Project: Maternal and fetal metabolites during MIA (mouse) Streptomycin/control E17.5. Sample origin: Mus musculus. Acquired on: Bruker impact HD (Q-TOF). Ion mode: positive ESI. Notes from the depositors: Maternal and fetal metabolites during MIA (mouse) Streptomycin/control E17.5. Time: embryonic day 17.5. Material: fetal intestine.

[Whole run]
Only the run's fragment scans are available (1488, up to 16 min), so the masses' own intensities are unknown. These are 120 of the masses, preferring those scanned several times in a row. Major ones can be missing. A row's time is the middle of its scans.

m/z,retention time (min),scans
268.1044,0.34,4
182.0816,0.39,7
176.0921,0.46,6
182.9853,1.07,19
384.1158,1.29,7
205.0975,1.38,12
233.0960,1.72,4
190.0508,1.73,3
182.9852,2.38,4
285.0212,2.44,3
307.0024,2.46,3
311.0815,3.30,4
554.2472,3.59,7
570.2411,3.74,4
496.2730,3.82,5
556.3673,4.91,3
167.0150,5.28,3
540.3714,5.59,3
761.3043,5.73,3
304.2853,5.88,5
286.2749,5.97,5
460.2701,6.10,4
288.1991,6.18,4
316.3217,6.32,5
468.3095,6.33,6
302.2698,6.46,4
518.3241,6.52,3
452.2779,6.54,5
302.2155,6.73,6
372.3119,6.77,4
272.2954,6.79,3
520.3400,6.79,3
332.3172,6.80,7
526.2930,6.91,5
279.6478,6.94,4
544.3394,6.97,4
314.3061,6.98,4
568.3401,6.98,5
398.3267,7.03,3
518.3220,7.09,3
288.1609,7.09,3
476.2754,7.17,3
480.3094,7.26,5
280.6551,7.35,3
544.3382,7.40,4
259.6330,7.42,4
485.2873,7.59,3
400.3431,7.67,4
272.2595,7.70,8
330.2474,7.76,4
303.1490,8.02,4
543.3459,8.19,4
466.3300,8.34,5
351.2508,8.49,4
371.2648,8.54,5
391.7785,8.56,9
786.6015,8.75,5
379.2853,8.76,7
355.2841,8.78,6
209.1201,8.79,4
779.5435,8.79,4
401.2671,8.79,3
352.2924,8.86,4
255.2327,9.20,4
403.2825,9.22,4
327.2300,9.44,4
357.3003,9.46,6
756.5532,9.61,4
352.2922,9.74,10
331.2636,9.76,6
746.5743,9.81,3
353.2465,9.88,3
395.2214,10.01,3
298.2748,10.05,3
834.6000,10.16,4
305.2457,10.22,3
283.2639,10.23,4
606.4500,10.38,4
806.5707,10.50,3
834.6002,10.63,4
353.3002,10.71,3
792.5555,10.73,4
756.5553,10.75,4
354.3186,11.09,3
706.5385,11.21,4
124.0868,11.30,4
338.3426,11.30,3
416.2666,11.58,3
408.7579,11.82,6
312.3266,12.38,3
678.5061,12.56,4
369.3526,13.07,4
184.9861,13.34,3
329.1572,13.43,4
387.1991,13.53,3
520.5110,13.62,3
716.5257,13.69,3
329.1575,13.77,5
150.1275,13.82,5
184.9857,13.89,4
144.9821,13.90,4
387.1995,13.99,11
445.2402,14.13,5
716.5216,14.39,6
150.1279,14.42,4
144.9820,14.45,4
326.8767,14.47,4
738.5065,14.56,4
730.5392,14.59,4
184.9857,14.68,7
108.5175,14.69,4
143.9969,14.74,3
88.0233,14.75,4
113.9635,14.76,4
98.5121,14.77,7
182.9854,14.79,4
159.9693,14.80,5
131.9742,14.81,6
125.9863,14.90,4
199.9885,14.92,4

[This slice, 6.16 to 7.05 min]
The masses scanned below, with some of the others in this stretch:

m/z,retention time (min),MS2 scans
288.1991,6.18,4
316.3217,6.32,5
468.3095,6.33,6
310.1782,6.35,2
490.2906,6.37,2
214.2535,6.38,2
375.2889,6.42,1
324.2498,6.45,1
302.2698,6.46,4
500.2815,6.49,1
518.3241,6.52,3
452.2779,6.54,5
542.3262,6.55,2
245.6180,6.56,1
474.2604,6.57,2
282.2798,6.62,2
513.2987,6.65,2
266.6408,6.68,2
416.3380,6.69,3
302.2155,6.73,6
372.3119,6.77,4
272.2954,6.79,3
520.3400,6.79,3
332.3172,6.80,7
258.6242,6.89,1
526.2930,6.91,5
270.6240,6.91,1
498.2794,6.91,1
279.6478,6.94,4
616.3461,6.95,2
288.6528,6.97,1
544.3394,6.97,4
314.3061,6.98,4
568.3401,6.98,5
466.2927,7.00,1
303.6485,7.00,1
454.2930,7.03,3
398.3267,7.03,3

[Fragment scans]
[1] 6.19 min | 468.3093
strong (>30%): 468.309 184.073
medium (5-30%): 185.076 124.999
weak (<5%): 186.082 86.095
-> Best ion formula, uncertain: C22H47NO7P+. A better scan would help confirm this.
Assigned peaks:
- 468.309 = precursor
- 184.073 = C5H15NO4P+
- 124.999 = C2H6O4P+

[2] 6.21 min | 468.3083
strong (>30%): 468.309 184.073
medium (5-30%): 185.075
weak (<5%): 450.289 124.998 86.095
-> Best ion formula, uncertain: C22H47NO7P+. A better scan would help confirm this.
Assigned peaks:
- 468.309 = precursor
- 184.073 = C5H15NO4P+

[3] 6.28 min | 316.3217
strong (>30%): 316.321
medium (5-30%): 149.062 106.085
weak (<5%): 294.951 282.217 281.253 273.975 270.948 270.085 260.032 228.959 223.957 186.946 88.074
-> Best ion formula, uncertain: C19H42NO2+.

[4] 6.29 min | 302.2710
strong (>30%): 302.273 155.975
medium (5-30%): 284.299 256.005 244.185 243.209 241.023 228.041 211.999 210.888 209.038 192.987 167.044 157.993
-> No formula scored well. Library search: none.

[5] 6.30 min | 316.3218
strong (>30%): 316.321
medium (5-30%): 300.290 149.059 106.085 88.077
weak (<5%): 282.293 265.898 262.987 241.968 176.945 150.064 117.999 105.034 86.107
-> Best ion formula, uncertain: C19H42NO2+.

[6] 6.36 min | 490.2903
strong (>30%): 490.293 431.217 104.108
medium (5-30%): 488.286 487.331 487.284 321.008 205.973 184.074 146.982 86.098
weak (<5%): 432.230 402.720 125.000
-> Tentatively the lipid LPC 14:0 (C22H46NO7P, [M+Na]+).
Assigned peaks:
- 490.293 = precursor
- 431.217 = C19H37NaO7P+ (loss of C3H9N)
- 146.982 = C2H5NaO4P+
- 104.108 = C5H14NO+

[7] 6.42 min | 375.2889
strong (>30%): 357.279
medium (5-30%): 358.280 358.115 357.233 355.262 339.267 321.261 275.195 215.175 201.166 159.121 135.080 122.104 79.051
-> The ion is C24H39O3+. Likely class: Steroids and steroid derivatives.
Assigned peaks:
- 357.279 = C24H37O2+ (loss of H2O)
- 339.267 = C24H35O+ (loss of 2 H2O)
- 135.080 = C9H11O+

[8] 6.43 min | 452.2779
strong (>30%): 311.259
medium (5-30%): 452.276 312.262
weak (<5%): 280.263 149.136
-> Lipid: LPE 16:1 (C21H42NO7P, [M+H]+).
Assigned peaks:
- 452.276 = precursor
- 311.259 = C19H35O3+

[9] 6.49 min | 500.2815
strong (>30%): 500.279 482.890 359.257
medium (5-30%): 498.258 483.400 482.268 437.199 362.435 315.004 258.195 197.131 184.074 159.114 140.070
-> No formula scored well. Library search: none.

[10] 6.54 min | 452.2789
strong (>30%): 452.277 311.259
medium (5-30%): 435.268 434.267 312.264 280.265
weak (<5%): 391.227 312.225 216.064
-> lysophosphatidylethanolamine; LPE 16:1; C21H42NO7P; [M+H]+.
Assigned peaks:
- 452.277 = precursor
- 434.267 = C21H41NO6P+ (loss of H2O)
- 311.259 = C19H35O3+
- 216.064 = C5H15NO6P+

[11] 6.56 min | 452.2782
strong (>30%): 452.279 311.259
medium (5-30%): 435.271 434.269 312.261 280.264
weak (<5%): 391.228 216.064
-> Fragments are those of a lysophosphatidylethanolamine. Mass fits LPE 16:1, C21H42NO7P, as [M+H]+.
Assigned peaks:
- 452.279 = precursor
- 280.264 = C18H34NO+
- 216.064 = C5H15NO6P+

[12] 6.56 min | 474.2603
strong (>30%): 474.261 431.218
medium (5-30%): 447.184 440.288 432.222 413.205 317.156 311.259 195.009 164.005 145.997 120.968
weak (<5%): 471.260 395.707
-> Comes out with scan 8, and together they fit one molecule, C21H42NO7P, as [M+H]+ there and [M+Na]+ here. Likely the lipid LPE 16:1 (C21H42NO7P, [M+Na]+).
Assigned peaks:
- 474.261 = precursor
- 431.218 = C19H37NaO7P+ (loss of C2H5N)
- 413.205 = C19H35NaO6P+ (loss of C2H7NO)
- 311.259 = C19H35O3+
- 120.968 = C2H2O4P+

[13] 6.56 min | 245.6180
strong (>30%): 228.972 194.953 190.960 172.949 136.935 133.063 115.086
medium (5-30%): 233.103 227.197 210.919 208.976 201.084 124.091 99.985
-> Reads as inorganic or metal-containing ion.

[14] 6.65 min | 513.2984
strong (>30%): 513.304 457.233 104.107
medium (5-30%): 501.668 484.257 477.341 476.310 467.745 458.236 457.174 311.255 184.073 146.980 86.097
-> Low-mass fragments fit 104.107 C5H14NO+, 86.097 C5H12N+. Possible markers: 104.107 (choline). No formula scored well. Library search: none.

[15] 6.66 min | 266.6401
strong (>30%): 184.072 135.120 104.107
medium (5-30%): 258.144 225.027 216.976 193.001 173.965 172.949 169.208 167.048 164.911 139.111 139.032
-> No formula scored well. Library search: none.

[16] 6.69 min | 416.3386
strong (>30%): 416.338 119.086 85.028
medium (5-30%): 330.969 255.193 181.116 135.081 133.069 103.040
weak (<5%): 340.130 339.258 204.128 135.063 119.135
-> acylcarnitine; CAR 16:0;O; C23H45NO5; [M+H]+.
Assigned peaks:
- 416.338 = precursor
- 135.081 = C9H11O+
- 119.086 = C9H11+
- 85.028 = C4H5O2+

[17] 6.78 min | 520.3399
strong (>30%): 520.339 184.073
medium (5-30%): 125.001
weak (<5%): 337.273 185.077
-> C26H51NO7P+; most likely C26H50NO7P as [M+H]+. No structure assigned. Likely class: Glycerophospholipids.
Assigned peaks:
- 520.339 = precursor
- 337.273 = C21H37O3+
- 184.073 = C5H15NO4P+

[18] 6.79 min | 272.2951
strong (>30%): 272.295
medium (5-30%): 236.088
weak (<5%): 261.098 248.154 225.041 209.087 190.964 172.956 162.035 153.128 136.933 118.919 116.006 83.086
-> No formula scored well. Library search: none.

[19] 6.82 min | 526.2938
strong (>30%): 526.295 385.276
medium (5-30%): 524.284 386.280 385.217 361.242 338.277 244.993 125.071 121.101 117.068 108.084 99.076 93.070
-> Lipid: LPE 22:6 (C27H44NO7P, [M+H]+).
Assigned peaks:
- 526.295 = precursor
- 121.101 = C9H13+
- 93.070 = C7H9+

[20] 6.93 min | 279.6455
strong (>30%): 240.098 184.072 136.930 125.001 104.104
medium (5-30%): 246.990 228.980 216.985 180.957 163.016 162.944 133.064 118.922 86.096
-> No formula scored well. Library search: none.

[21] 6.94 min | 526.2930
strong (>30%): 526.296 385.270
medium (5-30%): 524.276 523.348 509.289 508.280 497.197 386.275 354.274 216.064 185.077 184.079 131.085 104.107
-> Best ion formula, uncertain: C27H45NO7P+.

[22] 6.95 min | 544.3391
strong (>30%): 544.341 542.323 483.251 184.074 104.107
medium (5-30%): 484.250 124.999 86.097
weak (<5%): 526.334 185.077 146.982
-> Lipid LPC 20:4 (C28H50NO7P, [M+H]+); chains and positions are not fixed.
Assigned peaks:
- 544.341 = precursor
- 184.074 = C5H15NO4P+
- 124.999 = C2H6O4P+
- 104.107 = C5H14NO+
- 86.097 = C5H12N+

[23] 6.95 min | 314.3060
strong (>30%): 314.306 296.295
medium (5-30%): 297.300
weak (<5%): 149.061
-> C19H40NO2+; most likely C19H39NO2 as [M+H]+. No structure assigned. A better scan would help confirm this.
Assigned peaks:
- 314.306 = precursor
- 296.295 = C19H38NO+ (loss of H2O)

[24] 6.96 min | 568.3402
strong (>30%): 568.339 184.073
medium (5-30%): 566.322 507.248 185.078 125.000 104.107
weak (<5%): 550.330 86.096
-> Level 3: LPC 22:6 | C30H50NO7P | [M+H]+.
Assigned peaks:
- 568.339 = precursor
- 550.330 = C30H49NO6P+ (loss of H2O)
- 184.073 = C5H15NO4P+
- 125.000 = C2H6O4P+
- 104.107 = C5H14NO+
- 86.096 = C5H12N+

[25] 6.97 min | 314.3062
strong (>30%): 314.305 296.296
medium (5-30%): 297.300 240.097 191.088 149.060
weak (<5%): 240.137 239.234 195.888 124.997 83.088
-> The ion is C19H40NO2+. A better scan would help confirm this.

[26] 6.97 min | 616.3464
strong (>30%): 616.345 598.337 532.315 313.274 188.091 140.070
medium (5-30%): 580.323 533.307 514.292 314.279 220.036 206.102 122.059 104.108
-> Best ion formula, uncertain: C27H55NO12P+. This spectrum alone may not be enough to confirm it.
Structure candidates for C27H54NO12P [M+H]+, most likely first:
- CCCCCCCCCCCCCCCC(=O)OCC(O)COP(=O)(O)OCCNCC1(O)OCC(O)C(O)C1O 0.18
- CCCCCCCCCCCCCCCC(=O)OC(CO)COP(=O)(O)OCCNCC1(O)OCC(O)C(O)C1O 0.11
- not listed 0.71
Assigned peaks:
- 616.345 = precursor
- 598.337 = C27H53NO11P+ (loss of H2O)
- 580.323 = C27H51NO10P+ (loss of 2 H2O)
- 533.307 = C23H50O11P+ (loss of C4H5NO)
- 514.292 = C26H45NO7P+
- 313.274 = C19H37O3+
- 220.036 = C7H11NO5P+
- 206.102 = C8H16NO5+
- 188.091 = C8H14NO4+
- 140.070 = C7H10NO2+
- 122.059 = C7H8NO+

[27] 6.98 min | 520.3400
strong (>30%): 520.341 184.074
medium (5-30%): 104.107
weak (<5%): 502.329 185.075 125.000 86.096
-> Fragments are those of a lysophosphatidylcholine. Mass fits LPC 18:2, C26H50NO7P, as [M+H]+. Double-bond position and branching are not determined.
Assigned peaks:
- 520.341 = precursor
- 502.329 = C26H49NO6P+ (loss of H2O)
- 184.074 = C5H15NO4P+
- 125.000 = C2H6O4P+
- 104.107 = C5H14NO+
- 86.096 = C5H12N+

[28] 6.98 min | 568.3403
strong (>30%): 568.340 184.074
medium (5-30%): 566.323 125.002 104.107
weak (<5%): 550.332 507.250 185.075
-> Level 3: LPC 22:6 | C30H50NO7P | [M+H]+.
Assigned peaks:
- 568.340 = precursor
- 184.074 = C5H15NO4P+
- 104.107 = C5H14NO+

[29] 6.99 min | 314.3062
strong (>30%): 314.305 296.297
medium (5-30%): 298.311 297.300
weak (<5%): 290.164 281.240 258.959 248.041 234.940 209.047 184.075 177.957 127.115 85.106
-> Best ion formula, uncertain: C19H40NO2+.

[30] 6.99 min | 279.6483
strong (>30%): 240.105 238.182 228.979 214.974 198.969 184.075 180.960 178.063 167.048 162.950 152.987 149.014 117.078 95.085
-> No formula scored well. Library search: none.

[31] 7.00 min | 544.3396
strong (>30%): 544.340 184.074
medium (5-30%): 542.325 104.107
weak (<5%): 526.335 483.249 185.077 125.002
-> Lipid: LPC 20:4 (C28H50NO7P, [M+H]+).
Assigned peaks:
- 544.340 = precursor
- 184.074 = C5H15NO4P+
- 104.107 = C5H14NO+

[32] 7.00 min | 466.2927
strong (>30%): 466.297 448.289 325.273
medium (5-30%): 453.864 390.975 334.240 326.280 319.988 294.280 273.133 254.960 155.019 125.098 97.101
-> Level 3: LPE 17:1 | C22H44NO7P | [M+H]+.
Assigned peaks:
- 466.297 = precursor
- 325.273 = C20H37O3+
- 294.280 = C19H36NO+
- 97.101 = C7H13+

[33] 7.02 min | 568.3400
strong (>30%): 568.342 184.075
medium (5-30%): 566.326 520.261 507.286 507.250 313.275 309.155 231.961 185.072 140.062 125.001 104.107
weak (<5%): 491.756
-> Tentatively the lipid LPC 22:6 (C30H50NO7P, [M+H]+).
Assigned peaks:
- 568.342 = precursor
- 507.286 = C28H44O6P+ (loss of C2H7NO)
- 313.275 = C22H35N+•
- 184.075 = C12H10NO+
- 104.107 = C5H14NO+

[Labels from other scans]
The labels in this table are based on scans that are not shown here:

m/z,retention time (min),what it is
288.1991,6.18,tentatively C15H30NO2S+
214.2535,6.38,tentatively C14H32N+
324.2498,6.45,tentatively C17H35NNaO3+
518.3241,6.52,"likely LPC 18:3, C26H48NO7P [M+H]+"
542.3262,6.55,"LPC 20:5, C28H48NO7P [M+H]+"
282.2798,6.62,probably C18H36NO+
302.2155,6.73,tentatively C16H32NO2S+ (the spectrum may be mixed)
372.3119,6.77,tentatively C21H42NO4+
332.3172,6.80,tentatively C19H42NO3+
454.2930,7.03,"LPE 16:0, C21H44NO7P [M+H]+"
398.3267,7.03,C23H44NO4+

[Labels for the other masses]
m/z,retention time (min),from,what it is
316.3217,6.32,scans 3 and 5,tentatively C19H42NO2+
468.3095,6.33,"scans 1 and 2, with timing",probably [M+H]+ of the molecule that gives 490.2906 (tentatively LPC 14:0)
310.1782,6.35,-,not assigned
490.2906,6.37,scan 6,"tentatively LPC 14:0, C22H46NO7P [M+Na]+"
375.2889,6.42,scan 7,C24H39O3+
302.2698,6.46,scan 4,not assigned
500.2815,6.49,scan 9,not assigned
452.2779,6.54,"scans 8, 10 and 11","LPE 16:1, C21H42NO7P [M+H]+"
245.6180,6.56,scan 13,probably an inorganic or metal-containing ion
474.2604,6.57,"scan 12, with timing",probably [M+Na]+ of the molecule that gives 452.2779 (LPE 16:1)
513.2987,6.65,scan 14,not assigned
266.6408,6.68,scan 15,not assigned
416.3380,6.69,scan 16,"CAR 16:0;O, C23H45NO5 [M+H]+"
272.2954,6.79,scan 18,not assigned
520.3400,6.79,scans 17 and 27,"LPC 18:2, C26H50NO7P [M+H]+"
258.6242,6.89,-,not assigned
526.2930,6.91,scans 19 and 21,"LPE 22:6, C27H44NO7P [M+H]+"
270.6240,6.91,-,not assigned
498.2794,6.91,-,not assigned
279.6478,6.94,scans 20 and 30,not assigned
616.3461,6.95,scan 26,tentatively C27H55NO12P+
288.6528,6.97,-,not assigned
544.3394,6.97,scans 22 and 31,"LPC 20:4, C28H50NO7P [M+H]+"
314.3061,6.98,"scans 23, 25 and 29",probably C19H39NO2 [M+H]+
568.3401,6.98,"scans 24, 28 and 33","LPC 22:6, C30H50NO7P [M+H]+"
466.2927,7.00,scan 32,"LPE 17:1, C22H44NO7P [M+H]+"
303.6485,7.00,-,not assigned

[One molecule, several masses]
- At 6.37 min, 2 masses probably come from one molecule, tentatively LPC 14:0 (C22H46NO7P): 490.2906 [M+Na]+ and 468.3095 [M+H]+.
- At 6.54 min, 2 masses probably come from one molecule, LPE 16:1 (C21H42NO7P): 452.2779 [M+H]+ and 474.2604 [M+Na]+.